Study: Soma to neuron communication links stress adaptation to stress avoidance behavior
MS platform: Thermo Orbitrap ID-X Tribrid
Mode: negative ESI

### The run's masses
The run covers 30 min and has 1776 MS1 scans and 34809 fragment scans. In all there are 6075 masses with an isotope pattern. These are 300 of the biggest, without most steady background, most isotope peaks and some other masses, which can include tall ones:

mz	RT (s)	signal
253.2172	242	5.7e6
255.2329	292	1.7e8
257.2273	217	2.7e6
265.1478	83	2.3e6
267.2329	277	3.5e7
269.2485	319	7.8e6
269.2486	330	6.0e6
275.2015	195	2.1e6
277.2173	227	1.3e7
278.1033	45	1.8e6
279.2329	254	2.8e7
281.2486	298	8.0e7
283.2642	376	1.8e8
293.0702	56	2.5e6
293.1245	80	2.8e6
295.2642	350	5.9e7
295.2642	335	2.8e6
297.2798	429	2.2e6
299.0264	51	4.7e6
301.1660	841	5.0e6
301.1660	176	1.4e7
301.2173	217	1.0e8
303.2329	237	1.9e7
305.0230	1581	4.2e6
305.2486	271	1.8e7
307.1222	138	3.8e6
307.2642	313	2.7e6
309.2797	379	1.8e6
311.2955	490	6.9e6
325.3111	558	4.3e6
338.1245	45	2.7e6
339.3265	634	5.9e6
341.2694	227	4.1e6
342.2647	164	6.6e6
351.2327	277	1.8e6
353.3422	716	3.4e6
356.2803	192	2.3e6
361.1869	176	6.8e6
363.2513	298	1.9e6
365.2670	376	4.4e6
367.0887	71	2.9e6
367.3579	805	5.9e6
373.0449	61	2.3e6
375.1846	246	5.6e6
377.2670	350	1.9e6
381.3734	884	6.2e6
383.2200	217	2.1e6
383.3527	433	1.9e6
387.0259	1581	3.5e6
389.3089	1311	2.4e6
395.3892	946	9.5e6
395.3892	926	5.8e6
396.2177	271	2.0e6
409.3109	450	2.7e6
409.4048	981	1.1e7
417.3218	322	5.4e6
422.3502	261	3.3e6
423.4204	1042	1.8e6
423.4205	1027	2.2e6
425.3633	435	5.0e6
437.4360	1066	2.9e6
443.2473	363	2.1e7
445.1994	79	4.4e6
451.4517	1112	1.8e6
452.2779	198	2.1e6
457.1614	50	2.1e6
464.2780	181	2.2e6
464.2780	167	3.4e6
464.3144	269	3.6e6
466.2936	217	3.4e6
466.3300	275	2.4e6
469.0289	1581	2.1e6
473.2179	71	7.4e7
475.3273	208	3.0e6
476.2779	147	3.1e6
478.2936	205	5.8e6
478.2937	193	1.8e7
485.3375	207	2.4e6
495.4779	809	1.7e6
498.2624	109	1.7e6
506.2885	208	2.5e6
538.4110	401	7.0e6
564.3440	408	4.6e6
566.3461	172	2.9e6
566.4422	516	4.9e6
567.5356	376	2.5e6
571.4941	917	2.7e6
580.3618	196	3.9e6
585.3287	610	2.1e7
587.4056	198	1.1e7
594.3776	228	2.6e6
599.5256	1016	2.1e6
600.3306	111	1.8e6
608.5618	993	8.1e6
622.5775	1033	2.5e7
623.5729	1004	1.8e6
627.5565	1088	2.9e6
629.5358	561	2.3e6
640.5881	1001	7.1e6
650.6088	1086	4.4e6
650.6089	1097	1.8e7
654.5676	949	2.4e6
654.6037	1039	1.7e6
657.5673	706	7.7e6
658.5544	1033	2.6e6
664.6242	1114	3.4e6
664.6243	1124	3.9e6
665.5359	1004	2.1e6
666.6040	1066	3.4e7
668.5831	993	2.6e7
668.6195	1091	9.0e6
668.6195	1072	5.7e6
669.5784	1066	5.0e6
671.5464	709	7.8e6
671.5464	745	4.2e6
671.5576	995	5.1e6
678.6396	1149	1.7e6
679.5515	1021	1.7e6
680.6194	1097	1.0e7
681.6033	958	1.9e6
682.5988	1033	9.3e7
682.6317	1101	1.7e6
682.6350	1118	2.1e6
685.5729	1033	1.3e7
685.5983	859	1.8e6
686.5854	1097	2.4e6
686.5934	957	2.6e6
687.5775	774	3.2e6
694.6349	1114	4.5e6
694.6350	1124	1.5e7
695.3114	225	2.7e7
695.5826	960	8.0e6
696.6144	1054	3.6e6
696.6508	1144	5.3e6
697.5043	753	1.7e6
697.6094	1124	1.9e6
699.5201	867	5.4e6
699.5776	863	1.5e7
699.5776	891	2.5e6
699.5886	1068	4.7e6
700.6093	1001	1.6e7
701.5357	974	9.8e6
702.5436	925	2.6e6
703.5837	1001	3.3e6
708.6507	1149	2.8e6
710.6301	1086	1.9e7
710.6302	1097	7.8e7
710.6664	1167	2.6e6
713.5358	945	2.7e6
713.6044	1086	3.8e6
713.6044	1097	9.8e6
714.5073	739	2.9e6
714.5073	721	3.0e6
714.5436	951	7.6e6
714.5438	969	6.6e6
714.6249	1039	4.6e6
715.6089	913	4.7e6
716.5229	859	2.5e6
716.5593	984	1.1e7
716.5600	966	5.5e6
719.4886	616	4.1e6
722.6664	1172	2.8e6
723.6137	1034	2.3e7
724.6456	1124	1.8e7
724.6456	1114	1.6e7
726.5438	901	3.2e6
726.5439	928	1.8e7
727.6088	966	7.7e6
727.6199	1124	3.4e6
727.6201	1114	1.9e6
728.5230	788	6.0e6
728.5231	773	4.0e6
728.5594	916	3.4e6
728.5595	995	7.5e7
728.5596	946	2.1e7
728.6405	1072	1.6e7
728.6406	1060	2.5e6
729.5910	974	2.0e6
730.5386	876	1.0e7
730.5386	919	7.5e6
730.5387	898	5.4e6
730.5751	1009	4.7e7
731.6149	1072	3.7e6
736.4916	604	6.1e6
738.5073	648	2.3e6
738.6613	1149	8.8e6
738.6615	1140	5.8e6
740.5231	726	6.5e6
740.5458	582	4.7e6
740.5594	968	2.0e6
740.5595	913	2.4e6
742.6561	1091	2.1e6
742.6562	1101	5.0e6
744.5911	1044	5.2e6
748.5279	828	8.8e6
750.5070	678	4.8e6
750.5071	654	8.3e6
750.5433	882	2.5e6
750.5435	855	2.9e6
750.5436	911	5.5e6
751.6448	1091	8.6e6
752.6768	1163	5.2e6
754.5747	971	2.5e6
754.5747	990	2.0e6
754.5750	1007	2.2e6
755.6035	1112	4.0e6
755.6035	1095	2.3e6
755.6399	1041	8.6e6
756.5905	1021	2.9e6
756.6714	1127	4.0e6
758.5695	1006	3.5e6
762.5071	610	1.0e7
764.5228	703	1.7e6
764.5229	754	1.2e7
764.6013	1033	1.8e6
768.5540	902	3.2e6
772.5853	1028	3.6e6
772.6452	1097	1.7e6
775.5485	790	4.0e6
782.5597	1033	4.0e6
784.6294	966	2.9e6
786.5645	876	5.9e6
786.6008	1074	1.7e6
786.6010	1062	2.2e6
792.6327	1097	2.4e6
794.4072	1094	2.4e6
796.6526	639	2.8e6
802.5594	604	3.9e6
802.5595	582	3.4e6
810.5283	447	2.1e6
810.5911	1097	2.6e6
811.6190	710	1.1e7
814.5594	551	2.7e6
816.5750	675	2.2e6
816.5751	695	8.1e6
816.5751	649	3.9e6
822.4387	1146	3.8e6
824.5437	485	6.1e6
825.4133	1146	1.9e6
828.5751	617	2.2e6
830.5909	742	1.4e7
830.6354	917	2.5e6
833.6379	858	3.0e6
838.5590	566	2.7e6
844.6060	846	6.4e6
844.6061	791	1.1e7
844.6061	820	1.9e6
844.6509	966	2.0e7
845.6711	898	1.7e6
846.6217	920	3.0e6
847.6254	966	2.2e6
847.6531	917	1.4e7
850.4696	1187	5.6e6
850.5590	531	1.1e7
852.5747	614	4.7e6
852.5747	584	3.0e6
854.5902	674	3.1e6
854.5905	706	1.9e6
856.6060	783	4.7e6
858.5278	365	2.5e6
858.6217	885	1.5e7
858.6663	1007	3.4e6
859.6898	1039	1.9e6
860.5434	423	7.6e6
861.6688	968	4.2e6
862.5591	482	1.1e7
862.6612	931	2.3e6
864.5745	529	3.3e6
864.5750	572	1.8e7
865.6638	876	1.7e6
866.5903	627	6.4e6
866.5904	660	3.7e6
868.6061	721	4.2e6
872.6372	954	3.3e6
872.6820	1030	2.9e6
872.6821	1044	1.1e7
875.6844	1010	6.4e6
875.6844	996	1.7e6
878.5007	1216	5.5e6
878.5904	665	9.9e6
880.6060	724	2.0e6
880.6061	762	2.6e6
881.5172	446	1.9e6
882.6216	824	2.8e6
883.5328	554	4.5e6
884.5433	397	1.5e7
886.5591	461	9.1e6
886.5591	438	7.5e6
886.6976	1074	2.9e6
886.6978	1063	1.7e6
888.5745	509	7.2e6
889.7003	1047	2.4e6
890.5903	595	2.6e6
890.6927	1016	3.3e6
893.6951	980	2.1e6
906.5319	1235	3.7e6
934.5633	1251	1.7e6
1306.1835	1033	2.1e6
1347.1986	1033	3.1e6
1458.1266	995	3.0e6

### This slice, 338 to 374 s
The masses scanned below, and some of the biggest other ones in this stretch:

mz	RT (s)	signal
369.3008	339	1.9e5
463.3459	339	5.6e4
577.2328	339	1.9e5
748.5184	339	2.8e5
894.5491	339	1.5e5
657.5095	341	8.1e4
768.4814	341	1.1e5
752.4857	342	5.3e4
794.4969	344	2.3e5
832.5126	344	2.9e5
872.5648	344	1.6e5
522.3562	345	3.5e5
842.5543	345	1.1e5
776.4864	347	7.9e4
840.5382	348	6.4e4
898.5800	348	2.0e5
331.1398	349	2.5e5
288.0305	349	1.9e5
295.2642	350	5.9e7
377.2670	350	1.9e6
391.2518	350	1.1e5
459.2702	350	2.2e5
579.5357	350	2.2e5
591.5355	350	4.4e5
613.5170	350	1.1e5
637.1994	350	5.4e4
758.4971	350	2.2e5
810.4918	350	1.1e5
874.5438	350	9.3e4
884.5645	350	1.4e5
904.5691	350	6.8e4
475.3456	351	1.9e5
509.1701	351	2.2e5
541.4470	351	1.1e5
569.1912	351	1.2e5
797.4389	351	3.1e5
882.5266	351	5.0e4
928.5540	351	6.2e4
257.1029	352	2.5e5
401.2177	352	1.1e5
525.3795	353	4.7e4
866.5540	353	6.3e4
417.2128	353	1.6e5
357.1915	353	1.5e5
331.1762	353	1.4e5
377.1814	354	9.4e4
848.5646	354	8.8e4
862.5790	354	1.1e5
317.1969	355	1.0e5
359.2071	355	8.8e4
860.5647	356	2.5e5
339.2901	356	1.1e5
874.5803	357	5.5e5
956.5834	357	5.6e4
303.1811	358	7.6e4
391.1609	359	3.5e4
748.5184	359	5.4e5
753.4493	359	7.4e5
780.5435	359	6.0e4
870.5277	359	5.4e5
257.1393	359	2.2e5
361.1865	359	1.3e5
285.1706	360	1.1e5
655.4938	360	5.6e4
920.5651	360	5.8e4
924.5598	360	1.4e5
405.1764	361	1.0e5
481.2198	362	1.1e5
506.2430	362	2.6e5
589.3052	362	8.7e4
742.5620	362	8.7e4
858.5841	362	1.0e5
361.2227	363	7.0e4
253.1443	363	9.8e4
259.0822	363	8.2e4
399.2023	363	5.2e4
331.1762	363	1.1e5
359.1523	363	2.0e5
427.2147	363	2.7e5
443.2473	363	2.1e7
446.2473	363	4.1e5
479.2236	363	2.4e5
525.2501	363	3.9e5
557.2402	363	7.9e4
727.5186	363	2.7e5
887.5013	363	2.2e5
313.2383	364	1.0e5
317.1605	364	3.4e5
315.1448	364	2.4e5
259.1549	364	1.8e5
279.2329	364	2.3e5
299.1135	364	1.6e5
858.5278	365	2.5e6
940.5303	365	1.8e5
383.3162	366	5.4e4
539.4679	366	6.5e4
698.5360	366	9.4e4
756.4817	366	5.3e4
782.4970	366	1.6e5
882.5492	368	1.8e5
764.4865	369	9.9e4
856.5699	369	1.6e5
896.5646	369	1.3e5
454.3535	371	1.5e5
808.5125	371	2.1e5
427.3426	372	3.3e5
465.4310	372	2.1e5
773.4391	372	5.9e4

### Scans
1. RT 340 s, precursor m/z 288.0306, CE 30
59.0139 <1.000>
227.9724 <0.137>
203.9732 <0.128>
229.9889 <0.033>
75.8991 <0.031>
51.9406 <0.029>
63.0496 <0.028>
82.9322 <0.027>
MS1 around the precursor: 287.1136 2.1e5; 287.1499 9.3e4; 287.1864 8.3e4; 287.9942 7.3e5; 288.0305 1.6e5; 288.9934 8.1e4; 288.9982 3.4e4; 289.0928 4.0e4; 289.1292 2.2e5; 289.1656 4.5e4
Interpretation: Tentative formulas, best first: C11H12Cl2N3O2- 0.57. The first would be C11H13Cl2N3O2 as [M-H]-. Assuming C11H12Cl2N3O2-: peaks explained: 203.9732 C6H4Cl2N3O-, 59.0139 C2H3O2-. The spectrum may be mixed.

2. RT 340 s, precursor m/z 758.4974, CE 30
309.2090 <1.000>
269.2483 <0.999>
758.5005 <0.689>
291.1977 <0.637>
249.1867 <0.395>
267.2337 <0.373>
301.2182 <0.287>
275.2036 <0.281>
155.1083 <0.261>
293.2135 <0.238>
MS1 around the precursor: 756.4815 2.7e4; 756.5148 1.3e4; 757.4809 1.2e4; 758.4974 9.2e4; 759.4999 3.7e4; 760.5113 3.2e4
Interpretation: Best ion formula, uncertain: C40H73NO10P-. (p = 0.77).
Peak formulas, by exact mass: m/z 758.5005 C40H73NO10P- precursor; m/z 309.2090 C21H27NO-•; m/z 301.2182 C20H29O2-; m/z 269.2483 C17H33O2-; m/z 267.2337 C17H31O2-; m/z 249.1867 C16H25O2-; m/z 155.1083 C9H15O2-

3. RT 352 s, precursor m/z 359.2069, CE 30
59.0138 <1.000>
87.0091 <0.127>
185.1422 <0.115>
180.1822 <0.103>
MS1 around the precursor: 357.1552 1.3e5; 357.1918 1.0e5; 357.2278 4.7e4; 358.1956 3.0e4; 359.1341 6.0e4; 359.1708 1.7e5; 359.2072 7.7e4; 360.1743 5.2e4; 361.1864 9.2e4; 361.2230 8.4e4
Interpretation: The ion is C18H31O7-. (p = 0.91).
Peak formulas, by exact mass: m/z 87.0091 C3H3O3-; m/z 59.0138 C2H3O2-

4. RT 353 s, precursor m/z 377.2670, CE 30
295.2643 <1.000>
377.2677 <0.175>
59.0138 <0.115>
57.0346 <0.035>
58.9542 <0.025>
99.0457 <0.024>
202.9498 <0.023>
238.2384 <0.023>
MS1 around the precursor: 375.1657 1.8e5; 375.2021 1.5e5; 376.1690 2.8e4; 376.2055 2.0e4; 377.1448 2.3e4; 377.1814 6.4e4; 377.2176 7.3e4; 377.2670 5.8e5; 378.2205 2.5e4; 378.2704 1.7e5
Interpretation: The ion is C21H38NaO4-. This ion alone may not settle the call. (p = 0.92).
Peak formulas, by exact mass: m/z 377.2677 C21H38NaO4- precursor; m/z 295.2643 C19H35O2- (loss of C2H3NaO2); m/z 59.0138 C2H3O2-

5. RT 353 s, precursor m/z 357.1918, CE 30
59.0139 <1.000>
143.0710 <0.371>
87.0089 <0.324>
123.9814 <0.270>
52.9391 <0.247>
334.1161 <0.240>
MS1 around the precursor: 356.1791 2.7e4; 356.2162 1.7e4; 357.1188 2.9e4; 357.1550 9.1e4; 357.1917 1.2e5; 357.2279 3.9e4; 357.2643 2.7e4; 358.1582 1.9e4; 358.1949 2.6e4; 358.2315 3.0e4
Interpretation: The ion is C18H29O7-. (p = 0.98).
Peak formulas, by exact mass: m/z 143.0710 C7H11O3-; m/z 87.0089 C3H3O3-; m/z 59.0139 C2H3O2-

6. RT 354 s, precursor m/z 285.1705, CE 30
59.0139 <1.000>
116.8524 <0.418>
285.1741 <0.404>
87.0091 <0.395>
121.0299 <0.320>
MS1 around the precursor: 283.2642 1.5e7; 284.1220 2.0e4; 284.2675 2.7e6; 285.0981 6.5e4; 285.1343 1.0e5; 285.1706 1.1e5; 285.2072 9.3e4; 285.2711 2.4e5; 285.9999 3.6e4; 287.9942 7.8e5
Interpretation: The ion is C15H25O5-. (p = 0.91).
Peak formulas, by exact mass: m/z 285.1741 C15H25O5- precursor; m/z 121.0299 C7H5O2-; m/z 87.0091 C3H3O3-; m/z 59.0139 C2H3O2-

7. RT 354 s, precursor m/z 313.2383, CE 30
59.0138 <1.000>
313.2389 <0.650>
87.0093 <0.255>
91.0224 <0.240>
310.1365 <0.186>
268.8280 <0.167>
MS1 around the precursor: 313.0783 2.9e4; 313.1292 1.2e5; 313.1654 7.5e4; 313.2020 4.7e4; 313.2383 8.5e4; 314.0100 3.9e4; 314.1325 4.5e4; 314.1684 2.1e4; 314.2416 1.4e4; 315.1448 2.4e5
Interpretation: The ion is C18H33O4-. (p = 0.96).
Peak formulas, by exact mass: m/z 313.2389 C18H33O4- precursor; m/z 87.0093 C3H3O3-; m/z 59.0138 C2H3O2-

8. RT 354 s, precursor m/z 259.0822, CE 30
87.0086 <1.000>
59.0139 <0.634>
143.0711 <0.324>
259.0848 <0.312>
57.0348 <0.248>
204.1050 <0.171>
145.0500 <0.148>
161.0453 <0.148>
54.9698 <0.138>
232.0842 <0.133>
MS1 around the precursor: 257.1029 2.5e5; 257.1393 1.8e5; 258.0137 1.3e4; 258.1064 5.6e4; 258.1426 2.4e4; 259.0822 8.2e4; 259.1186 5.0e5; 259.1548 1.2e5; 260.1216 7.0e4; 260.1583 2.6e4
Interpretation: The ion is C11H15O7-. (p = 0.99).
Peak formulas, by exact mass: m/z 259.0848 C11H15O7- precursor; m/z 161.0453 C6H9O5- (loss of C5H6O2); m/z 145.0500 C6H9O4-; m/z 143.0711 C7H11O3-; m/z 87.0086 C3H3O3-; m/z 59.0139 C2H3O2-; m/z 57.0348 C3H5O-

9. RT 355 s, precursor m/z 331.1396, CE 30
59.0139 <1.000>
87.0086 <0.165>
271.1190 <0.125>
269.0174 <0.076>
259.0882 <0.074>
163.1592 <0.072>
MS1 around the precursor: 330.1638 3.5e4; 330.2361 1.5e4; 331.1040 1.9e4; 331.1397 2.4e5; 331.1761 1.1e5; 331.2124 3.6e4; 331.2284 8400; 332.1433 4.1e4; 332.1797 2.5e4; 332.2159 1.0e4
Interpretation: The ion is C15H23O8-. (p = 0.99).
Peak formulas, by exact mass: m/z 271.1190 C13H19O6- (loss of C2H4O2); m/z 87.0086 C3H3O3-; m/z 59.0139 C2H3O2-

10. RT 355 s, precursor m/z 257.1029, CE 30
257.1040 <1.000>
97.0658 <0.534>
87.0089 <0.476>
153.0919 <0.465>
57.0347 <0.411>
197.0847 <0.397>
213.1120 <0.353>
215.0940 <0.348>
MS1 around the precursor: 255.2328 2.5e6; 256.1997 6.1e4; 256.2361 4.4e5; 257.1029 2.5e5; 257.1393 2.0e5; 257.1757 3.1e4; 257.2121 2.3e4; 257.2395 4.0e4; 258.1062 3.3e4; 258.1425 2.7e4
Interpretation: The ion is C12H17O6-. (p = 0.99).
Peak formulas, by exact mass: m/z 257.1040 C12H17O6- precursor; m/z 153.0919 C9H13O2-; m/z 97.0658 C6H9O-; m/z 87.0089 C3H3O3-; m/z 57.0347 C3H5O-

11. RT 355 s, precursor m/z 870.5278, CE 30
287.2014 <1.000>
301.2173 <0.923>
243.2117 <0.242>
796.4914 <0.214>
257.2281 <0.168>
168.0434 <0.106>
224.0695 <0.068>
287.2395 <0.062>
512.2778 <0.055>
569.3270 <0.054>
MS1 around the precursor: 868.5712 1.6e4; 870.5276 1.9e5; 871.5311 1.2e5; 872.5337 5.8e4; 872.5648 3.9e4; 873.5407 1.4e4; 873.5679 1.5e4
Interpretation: PC 19:5_20:5, C47H74NO8P, [M+CH3COO]-; phosphatidylcholine by its class-specific fragments.
Peak formulas, by exact mass: m/z 796.4914 C46H71NO8P- (loss of C3H6O2); m/z 512.2778 C26H43NO7P-; m/z 301.2173 C20H29O2-; m/z 287.2014 C19H27O2-; m/z 257.2281 C19H29-; m/z 243.2117 C18H27-; m/z 224.0695 C7H15NO5P-; m/z 168.0434 C4H11NO4P-

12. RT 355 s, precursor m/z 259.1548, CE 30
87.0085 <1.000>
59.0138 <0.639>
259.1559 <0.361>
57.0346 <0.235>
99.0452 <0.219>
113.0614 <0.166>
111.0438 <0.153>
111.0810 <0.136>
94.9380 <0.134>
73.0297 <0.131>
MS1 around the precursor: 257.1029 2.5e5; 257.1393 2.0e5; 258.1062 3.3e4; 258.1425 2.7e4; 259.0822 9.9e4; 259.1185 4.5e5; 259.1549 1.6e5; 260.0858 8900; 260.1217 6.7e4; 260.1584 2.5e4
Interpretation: The ion is C13H23O5-. (p = 1.00).
Peak formulas, by exact mass: m/z 259.1559 C13H23O5- precursor; m/z 113.0614 C6H9O2-; m/z 111.0810 C7H11O-; m/z 99.0452 C5H7O2-; m/z 87.0085 C3H3O3-; m/z 73.0297 C3H5O2-; m/z 59.0138 C2H3O2-; m/z 57.0346 C3H5O-

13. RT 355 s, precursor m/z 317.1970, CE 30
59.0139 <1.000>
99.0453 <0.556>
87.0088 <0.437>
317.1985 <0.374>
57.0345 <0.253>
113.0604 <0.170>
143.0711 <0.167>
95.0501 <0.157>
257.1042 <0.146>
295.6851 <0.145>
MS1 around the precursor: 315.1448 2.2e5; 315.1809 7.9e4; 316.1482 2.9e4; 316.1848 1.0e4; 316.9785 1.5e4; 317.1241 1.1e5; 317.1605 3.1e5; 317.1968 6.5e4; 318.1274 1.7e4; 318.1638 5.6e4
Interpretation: The ion is C16H29O6-. (p = 0.98).
Peak formulas, by exact mass: m/z 317.1985 C16H29O6- precursor; m/z 143.0711 C7H11O3-; m/z 113.0604 C6H9O2-; m/z 99.0453 C5H7O2-; m/z 95.0501 C6H7O-; m/z 87.0088 C3H3O3-; m/z 59.0139 C2H3O2-; m/z 57.0345 C3H5O-

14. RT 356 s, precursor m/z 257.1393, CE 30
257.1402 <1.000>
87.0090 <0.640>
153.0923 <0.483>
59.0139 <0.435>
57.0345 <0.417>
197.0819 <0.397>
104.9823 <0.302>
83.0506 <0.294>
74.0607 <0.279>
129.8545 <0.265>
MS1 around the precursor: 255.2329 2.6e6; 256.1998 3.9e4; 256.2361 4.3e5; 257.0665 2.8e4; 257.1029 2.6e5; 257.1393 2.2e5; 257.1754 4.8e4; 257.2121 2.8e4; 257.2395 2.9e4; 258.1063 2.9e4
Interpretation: The ion is C13H21O5-. (p = 1.00).
Peak formulas, by exact mass: m/z 257.1402 C13H21O5- precursor; m/z 197.0819 C10H13O4- (loss of C3H8O); m/z 153.0923 C9H13O2-; m/z 104.9823 C2HO5-; m/z 87.0090 C3H3O3-; m/z 83.0506 C5H7O-; m/z 59.0139 C2H3O2-; m/z 57.0345 C3H5O-

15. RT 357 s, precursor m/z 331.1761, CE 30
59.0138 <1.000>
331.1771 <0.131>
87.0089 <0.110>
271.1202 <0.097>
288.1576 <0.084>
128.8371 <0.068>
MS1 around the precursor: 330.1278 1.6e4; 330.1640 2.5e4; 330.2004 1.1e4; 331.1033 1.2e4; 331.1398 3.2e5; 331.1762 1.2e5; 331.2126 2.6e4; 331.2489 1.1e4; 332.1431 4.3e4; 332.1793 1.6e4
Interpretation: The ion is C16H27O7-. (p = 0.98).
Peak formulas, by exact mass: m/z 331.1771 C16H27O7- precursor; m/z 87.0089 C3H3O3-; m/z 59.0138 C2H3O2-

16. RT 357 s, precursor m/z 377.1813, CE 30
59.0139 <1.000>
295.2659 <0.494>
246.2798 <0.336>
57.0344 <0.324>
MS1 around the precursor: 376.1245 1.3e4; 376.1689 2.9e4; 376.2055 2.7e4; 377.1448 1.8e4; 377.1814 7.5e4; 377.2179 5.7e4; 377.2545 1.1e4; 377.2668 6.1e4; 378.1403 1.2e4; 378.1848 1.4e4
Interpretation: The ion is C17H29O9-. (p = 0.92).
Peak formulas, by exact mass: m/z 59.0139 C2H3O2-; m/z 57.0344 C3H5O-

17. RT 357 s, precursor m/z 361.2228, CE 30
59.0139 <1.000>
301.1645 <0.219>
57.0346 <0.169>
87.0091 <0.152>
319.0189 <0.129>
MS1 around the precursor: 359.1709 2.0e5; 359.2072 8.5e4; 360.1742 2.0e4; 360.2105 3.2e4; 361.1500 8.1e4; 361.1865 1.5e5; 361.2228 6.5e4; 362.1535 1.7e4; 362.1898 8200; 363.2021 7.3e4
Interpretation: The ion is C18H33O7-. (p = 0.99).
Peak formulas, by exact mass: m/z 87.0091 C3H3O3-; m/z 59.0139 C2H3O2-; m/z 57.0346 C3H5O-

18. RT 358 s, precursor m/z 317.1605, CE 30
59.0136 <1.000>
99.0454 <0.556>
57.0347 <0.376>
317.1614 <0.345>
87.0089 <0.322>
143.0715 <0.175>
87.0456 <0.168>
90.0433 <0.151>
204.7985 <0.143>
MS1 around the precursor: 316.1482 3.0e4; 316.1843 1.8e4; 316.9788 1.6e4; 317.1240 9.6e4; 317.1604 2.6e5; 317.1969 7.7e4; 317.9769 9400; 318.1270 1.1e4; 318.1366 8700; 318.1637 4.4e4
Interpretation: The ion is C15H25O7-. (p = 0.92).
Peak formulas, by exact mass: m/z 317.1614 C15H25O7- precursor; m/z 143.0715 C7H11O3-; m/z 99.0454 C5H7O2-; m/z 87.0456 C4H7O2-; m/z 87.0089 C3H3O3-; m/z 59.0136 C2H3O2-; m/z 57.0347 C3H5O-

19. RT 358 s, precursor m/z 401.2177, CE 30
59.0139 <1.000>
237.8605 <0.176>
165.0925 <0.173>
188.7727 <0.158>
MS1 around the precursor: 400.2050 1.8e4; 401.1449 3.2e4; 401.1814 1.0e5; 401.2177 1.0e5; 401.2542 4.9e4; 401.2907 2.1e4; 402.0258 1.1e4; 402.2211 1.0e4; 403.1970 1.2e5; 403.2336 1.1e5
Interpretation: The ion is C20H33O8-. (p = 0.97).
Peak formulas, by exact mass: m/z 165.0925 C10H13O2-; m/z 59.0139 C2H3O2-

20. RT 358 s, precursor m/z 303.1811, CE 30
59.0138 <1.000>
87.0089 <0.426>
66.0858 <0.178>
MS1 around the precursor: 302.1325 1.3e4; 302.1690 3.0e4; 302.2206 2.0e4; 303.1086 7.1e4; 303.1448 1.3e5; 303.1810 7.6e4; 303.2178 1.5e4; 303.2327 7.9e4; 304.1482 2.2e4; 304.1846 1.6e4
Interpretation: The ion is C15H27O6-. (p = 0.93).
Peak formulas, by exact mass: m/z 87.0089 C3H3O3-; m/z 59.0138 C2H3O2-

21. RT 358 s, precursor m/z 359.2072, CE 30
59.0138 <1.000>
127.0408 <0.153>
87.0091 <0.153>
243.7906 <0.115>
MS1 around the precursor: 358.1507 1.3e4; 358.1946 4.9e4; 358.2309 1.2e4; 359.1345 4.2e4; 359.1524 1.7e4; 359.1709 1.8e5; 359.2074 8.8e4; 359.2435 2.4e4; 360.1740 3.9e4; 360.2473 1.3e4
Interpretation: The ion is C18H31O7-. (p = 0.96).
Peak formulas, by exact mass: m/z 127.0408 C6H7O3-; m/z 87.0091 C3H3O3-; m/z 59.0138 C2H3O2-

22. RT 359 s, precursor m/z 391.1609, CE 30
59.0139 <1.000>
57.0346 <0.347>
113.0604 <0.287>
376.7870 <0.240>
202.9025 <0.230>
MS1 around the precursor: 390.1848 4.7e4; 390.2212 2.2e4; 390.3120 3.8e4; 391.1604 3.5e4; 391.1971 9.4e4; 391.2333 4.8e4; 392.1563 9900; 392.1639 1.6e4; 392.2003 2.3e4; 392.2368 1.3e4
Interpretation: Unassigned. The spectrum may be mixed.

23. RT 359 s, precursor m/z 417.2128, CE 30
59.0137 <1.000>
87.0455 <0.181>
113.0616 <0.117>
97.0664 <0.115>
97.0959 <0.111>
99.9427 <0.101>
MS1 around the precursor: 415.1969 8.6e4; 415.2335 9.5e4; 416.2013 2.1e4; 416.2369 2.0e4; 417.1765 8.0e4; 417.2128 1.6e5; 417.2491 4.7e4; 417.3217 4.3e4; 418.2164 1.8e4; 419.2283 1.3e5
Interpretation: The ion is C20H33O9-. (p = 0.97).
Peak formulas, by exact mass: m/z 113.0616 C6H9O2-; m/z 97.0664 C6H9O-; m/z 87.0455 C4H7O2-; m/z 59.0137 C2H3O2-

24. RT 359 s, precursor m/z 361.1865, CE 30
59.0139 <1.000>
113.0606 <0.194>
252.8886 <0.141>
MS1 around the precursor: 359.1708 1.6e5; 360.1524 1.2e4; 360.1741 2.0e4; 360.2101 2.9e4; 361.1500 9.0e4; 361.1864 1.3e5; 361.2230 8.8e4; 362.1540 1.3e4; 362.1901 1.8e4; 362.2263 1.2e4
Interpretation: The ion is C17H29O8-. (p = 0.97).
Peak formulas, by exact mass: m/z 113.0606 C6H9O2-; m/z 59.0139 C2H3O2-

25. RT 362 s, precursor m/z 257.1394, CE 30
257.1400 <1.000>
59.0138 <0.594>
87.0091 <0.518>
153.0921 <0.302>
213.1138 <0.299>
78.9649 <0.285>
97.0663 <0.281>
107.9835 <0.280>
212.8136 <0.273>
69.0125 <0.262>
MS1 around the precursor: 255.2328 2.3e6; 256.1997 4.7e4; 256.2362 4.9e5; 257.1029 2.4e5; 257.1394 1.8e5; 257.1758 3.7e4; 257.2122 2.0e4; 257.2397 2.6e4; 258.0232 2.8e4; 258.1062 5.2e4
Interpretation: Best ion formula, uncertain: C13H21O5-. (p = 0.59) The spectrum may be mixed.
Peak formulas, by exact mass: m/z 257.1400 C13H21O5- precursor; m/z 213.1138 C11H17O4- (loss of C2H4O); m/z 153.0921 C9H13O2-; m/z 97.0663 C6H9O-; m/z 87.0091 C3H3O3-; m/z 59.0138 C2H3O2-

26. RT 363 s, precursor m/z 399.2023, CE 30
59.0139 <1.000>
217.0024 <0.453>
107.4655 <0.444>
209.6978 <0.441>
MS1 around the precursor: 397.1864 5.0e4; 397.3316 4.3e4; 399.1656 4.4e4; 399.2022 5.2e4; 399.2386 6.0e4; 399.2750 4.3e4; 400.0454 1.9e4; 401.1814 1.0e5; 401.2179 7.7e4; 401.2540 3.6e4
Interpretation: Best ion formula, uncertain: C20H31O8-. A better scan would help confirm this. Some main peaks are unassigned, so the spectrum may be mixed. The spectrum may be mixed.

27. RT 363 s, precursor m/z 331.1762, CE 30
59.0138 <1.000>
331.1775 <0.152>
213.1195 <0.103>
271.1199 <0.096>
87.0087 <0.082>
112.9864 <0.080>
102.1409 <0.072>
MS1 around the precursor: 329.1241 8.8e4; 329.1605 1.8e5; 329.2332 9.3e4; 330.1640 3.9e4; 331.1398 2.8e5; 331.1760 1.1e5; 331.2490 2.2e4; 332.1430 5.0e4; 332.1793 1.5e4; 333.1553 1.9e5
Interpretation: The ion is C16H27O7-. (p = 0.98).
Peak formulas, by exact mass: m/z 331.1775 C16H27O7- precursor; m/z 87.0087 C3H3O3-; m/z 59.0138 C2H3O2-

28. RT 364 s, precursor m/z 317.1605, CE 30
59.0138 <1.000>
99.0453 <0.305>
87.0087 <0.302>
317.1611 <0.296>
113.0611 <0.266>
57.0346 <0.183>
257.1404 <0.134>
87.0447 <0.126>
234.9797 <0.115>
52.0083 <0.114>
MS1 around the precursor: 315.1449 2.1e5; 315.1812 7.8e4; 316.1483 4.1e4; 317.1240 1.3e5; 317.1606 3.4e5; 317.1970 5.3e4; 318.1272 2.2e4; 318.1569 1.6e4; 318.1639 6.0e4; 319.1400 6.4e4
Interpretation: The ion is C15H25O7-. (p = 0.92).
Peak formulas, by exact mass: m/z 317.1611 C15H25O7- precursor; m/z 257.1404 C13H21O5- (loss of C2H4O2); m/z 113.0611 C6H9O2-; m/z 99.0453 C5H7O2-; m/z 87.0447 C4H7O2-; m/z 87.0087 C3H3O3-; m/z 59.0138 C2H3O2-; m/z 57.0346 C3H5O-

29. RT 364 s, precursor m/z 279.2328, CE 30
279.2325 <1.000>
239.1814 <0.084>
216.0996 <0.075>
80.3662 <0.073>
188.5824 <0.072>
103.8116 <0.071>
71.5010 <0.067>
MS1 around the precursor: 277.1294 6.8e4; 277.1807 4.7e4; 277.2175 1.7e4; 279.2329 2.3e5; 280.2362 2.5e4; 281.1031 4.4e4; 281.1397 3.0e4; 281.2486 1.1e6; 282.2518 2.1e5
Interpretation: Best ion formula, uncertain: C18H31O2-. A better scan would help confirm this.

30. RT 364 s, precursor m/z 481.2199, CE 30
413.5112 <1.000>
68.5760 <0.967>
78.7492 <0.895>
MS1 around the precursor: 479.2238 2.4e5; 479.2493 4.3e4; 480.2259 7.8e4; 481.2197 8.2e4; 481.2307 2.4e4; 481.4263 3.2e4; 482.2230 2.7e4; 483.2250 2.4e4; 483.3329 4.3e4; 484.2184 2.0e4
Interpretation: Best ion formula, uncertain: C22H38ClO9-. This ion alone may not settle the call. Some main peaks are unassigned, so the spectrum may be mixed.

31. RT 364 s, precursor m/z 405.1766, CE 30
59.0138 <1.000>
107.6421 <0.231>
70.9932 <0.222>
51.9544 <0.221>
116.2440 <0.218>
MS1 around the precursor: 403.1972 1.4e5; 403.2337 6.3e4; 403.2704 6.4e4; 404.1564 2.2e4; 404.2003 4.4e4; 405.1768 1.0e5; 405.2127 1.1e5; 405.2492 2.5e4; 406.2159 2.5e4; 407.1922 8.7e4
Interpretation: The ion is C18H29O10-. A better scan would help confirm this. (p = 0.95) The spectrum may be mixed.
Peak formulas, by exact mass: m/z 59.0138 C2H3O2-

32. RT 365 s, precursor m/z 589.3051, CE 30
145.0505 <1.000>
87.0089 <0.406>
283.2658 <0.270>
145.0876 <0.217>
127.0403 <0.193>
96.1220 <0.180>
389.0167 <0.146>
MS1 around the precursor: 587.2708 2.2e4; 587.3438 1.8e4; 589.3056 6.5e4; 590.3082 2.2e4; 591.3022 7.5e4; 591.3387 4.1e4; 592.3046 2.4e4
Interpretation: Not annotated.

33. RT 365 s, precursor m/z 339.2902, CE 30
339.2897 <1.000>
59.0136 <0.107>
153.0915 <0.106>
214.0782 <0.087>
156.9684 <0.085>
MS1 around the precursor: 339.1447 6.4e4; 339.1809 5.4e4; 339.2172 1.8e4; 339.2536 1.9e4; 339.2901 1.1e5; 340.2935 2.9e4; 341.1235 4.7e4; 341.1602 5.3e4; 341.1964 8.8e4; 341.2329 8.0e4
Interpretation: The ion is C21H39O3-. (p = 0.92).
Peak formulas, by exact mass: m/z 339.2897 C21H39O3- precursor; m/z 153.0915 C9H13O2-; m/z 59.0136 C2H3O2-

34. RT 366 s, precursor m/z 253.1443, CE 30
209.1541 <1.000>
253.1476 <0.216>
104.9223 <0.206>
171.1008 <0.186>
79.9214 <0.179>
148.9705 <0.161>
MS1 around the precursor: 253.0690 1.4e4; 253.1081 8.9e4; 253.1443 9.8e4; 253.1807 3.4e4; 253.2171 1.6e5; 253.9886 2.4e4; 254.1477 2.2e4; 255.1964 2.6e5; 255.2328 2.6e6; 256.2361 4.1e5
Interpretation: Best ion formula, uncertain: C14H21O4-. (p = 0.89) The spectrum may be mixed.
Peak formulas, by exact mass: m/z 209.1541 C13H21O2- (loss of CO2)

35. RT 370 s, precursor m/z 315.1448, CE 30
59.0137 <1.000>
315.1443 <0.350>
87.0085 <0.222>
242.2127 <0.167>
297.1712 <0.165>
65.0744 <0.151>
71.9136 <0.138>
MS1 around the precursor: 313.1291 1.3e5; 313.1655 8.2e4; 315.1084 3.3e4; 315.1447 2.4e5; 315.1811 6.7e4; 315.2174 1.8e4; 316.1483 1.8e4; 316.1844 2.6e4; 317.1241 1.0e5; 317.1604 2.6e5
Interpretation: The ion is C15H23O7-. A better scan would help confirm this. (p = 0.93).
Peak formulas, by exact mass: m/z 315.1443 C15H23O7- precursor; m/z 87.0085 C3H3O3-; m/z 59.0137 C2H3O2-

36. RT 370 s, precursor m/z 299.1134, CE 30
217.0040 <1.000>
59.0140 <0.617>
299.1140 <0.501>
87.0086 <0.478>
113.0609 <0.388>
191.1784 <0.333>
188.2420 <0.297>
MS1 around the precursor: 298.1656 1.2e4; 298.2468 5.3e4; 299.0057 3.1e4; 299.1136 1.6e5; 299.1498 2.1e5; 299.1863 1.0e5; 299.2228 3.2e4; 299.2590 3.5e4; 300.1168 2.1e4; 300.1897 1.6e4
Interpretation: Best ion formula, uncertain: C14H19O7-. A better scan would help confirm this. The spectrum may be mixed.

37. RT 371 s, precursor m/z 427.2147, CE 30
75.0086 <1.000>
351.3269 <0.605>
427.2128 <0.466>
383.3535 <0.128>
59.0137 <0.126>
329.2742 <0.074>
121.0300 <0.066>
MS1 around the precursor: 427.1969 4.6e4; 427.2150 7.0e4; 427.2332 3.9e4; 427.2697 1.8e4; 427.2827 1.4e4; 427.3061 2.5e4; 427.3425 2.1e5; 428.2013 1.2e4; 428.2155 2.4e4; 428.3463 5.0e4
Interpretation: No confident match or formula. The spectrum may be mixed.

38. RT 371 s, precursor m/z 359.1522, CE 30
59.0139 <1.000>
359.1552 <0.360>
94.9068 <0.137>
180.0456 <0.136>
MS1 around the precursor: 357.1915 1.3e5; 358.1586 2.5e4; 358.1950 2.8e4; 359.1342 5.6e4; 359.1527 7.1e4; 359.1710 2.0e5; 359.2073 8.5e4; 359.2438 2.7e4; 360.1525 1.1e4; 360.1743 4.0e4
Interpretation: The ion is C17H25O8-. What was isolated is the M+2 isotope of that ion. (p = 0.94) The spectrum may be mixed.

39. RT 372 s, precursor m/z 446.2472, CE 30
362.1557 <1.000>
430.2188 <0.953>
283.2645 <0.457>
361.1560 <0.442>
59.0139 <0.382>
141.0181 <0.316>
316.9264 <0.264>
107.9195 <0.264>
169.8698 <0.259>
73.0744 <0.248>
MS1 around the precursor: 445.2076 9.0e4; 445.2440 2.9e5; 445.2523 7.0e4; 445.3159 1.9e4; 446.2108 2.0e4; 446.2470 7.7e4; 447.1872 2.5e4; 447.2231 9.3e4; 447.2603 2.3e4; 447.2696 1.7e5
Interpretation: Best ion formula, uncertain: C22H37O9-. What was isolated is the M+1 isotope of that ion.

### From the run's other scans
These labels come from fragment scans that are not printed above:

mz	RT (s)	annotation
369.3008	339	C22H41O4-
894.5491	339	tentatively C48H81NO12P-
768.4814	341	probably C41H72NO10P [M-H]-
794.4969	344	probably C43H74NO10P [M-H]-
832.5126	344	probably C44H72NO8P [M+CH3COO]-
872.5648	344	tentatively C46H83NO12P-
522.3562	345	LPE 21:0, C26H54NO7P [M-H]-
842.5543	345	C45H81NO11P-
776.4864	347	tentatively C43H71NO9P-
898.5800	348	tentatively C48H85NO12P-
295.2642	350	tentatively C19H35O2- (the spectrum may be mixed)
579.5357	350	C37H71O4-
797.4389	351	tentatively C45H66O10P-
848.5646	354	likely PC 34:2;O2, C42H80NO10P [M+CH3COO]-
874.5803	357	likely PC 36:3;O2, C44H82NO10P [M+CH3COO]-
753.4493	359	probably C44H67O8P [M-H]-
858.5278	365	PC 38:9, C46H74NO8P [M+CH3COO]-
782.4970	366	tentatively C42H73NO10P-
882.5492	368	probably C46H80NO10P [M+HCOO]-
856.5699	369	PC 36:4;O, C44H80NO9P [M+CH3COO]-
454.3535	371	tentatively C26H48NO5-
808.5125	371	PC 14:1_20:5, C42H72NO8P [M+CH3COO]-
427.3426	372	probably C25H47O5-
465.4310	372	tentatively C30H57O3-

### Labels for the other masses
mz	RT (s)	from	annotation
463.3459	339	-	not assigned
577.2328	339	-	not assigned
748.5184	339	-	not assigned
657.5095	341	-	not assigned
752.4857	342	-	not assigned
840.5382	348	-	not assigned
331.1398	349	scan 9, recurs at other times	C15H23O8- (perhaps background, or a peak's tail)
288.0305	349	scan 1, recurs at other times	not assigned (perhaps background, or a peak's tail)
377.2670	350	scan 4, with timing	probably [M-H+CH3COONa]- of the molecule that gives 295.2642 (tentatively C19H36O2)
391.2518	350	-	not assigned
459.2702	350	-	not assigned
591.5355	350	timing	probably [2M-H]- of the molecule that gives 295.2642 (tentatively C19H36O2)
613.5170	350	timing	probably [2M+Na-2H]- of the molecule that gives 295.2642 (tentatively C19H36O2)
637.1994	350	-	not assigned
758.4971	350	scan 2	tentatively C40H73NO10P-
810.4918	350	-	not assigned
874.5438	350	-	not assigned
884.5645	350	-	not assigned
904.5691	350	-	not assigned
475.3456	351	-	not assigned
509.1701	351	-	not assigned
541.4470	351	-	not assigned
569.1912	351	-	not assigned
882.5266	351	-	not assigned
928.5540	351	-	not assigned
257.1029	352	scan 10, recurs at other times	C12H17O6- (perhaps background, or a peak's tail)
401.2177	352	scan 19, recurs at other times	C20H33O8- (perhaps background, or a peak's tail)
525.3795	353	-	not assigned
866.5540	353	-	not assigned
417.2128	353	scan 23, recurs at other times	C20H33O9- (perhaps background, or a peak's tail)
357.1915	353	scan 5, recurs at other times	C18H29O7- (perhaps background, or a peak's tail)
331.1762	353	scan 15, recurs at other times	C16H27O7- (perhaps background, or a peak's tail)
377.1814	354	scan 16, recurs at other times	C17H29O9- (perhaps background, or a peak's tail)
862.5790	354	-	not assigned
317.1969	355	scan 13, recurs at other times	C16H29O6- (perhaps background, or a peak's tail)
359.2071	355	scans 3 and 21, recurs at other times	C18H31O7- (perhaps background, or a peak's tail)
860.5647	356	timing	probably [M+HCOO]- of the molecule that gives 874.5803 (likely PC 36:3;O2)
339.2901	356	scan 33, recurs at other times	C21H39O3- (perhaps background, or a peak's tail)
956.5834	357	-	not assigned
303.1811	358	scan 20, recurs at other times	C15H27O6- (perhaps background, or a peak's tail)
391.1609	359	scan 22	not assigned
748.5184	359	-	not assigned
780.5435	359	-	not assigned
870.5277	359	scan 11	PC 19:5_20:5, C47H74NO8P [M+CH3COO]-
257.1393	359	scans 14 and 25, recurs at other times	C13H21O5- (perhaps background, or a peak's tail)
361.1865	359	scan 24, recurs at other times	C17H29O8- (perhaps background, or a peak's tail)
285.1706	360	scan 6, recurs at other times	C15H25O5- (perhaps background, or a peak's tail)
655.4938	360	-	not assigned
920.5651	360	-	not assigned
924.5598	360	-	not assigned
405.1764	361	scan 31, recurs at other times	probably C18H29O10- (the spectrum may be mixed) (perhaps background, or a peak's tail)
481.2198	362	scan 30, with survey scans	probably an isotope peak of 479.2236, and not the ion that its scan alone suggests
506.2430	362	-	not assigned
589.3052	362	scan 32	not assigned
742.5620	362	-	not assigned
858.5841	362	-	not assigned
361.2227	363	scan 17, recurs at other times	C18H33O7- (perhaps background, or a peak's tail)
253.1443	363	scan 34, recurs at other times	tentatively C14H21O4- (the spectrum may be mixed) (perhaps background, or a peak's tail)
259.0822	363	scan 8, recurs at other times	C11H15O7- (perhaps background, or a peak's tail)
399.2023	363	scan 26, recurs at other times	tentatively C20H31O8- (the spectrum may be mixed) (perhaps background, or a peak's tail)
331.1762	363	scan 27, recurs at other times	C16H27O7- (perhaps background, or a peak's tail)
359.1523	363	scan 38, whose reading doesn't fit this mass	not assigned
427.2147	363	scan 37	not assigned
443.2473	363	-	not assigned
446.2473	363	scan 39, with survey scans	probably an isotope peak of 443.2473
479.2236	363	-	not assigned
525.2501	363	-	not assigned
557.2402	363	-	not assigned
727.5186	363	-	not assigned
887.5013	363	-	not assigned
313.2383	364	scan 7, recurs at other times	C18H33O4- (perhaps background, or a peak's tail)
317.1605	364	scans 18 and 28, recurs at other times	C15H25O7- (perhaps background, or a peak's tail)
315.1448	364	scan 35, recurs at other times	probably C15H23O7- (perhaps background, or a peak's tail)
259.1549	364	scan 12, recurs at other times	C13H23O5- (perhaps background, or a peak's tail)
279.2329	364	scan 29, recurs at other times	tentatively C18H31O2- (perhaps background, or a peak's tail)
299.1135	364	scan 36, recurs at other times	tentatively C14H19O7- (the spectrum may be mixed) (perhaps background, or a peak's tail)
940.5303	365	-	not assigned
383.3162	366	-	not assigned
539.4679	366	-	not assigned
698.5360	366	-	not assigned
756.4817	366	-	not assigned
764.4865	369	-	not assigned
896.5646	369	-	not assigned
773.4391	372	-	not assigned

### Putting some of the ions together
- At 350 s, 4 masses probably come from one molecule, C19H36O2: 295.2642 [M-H]-, 377.2670 [M-H+CH3COONa]-, 591.5355 [2M-H]- and 613.5170 [2M+Na-2H]-.
- At 357 s, 2 masses probably come from one molecule, likely PC 36:3;O2 (C44H82NO10P): 874.5803 [M+CH3COO]- and 860.5647 [M+HCOO]-.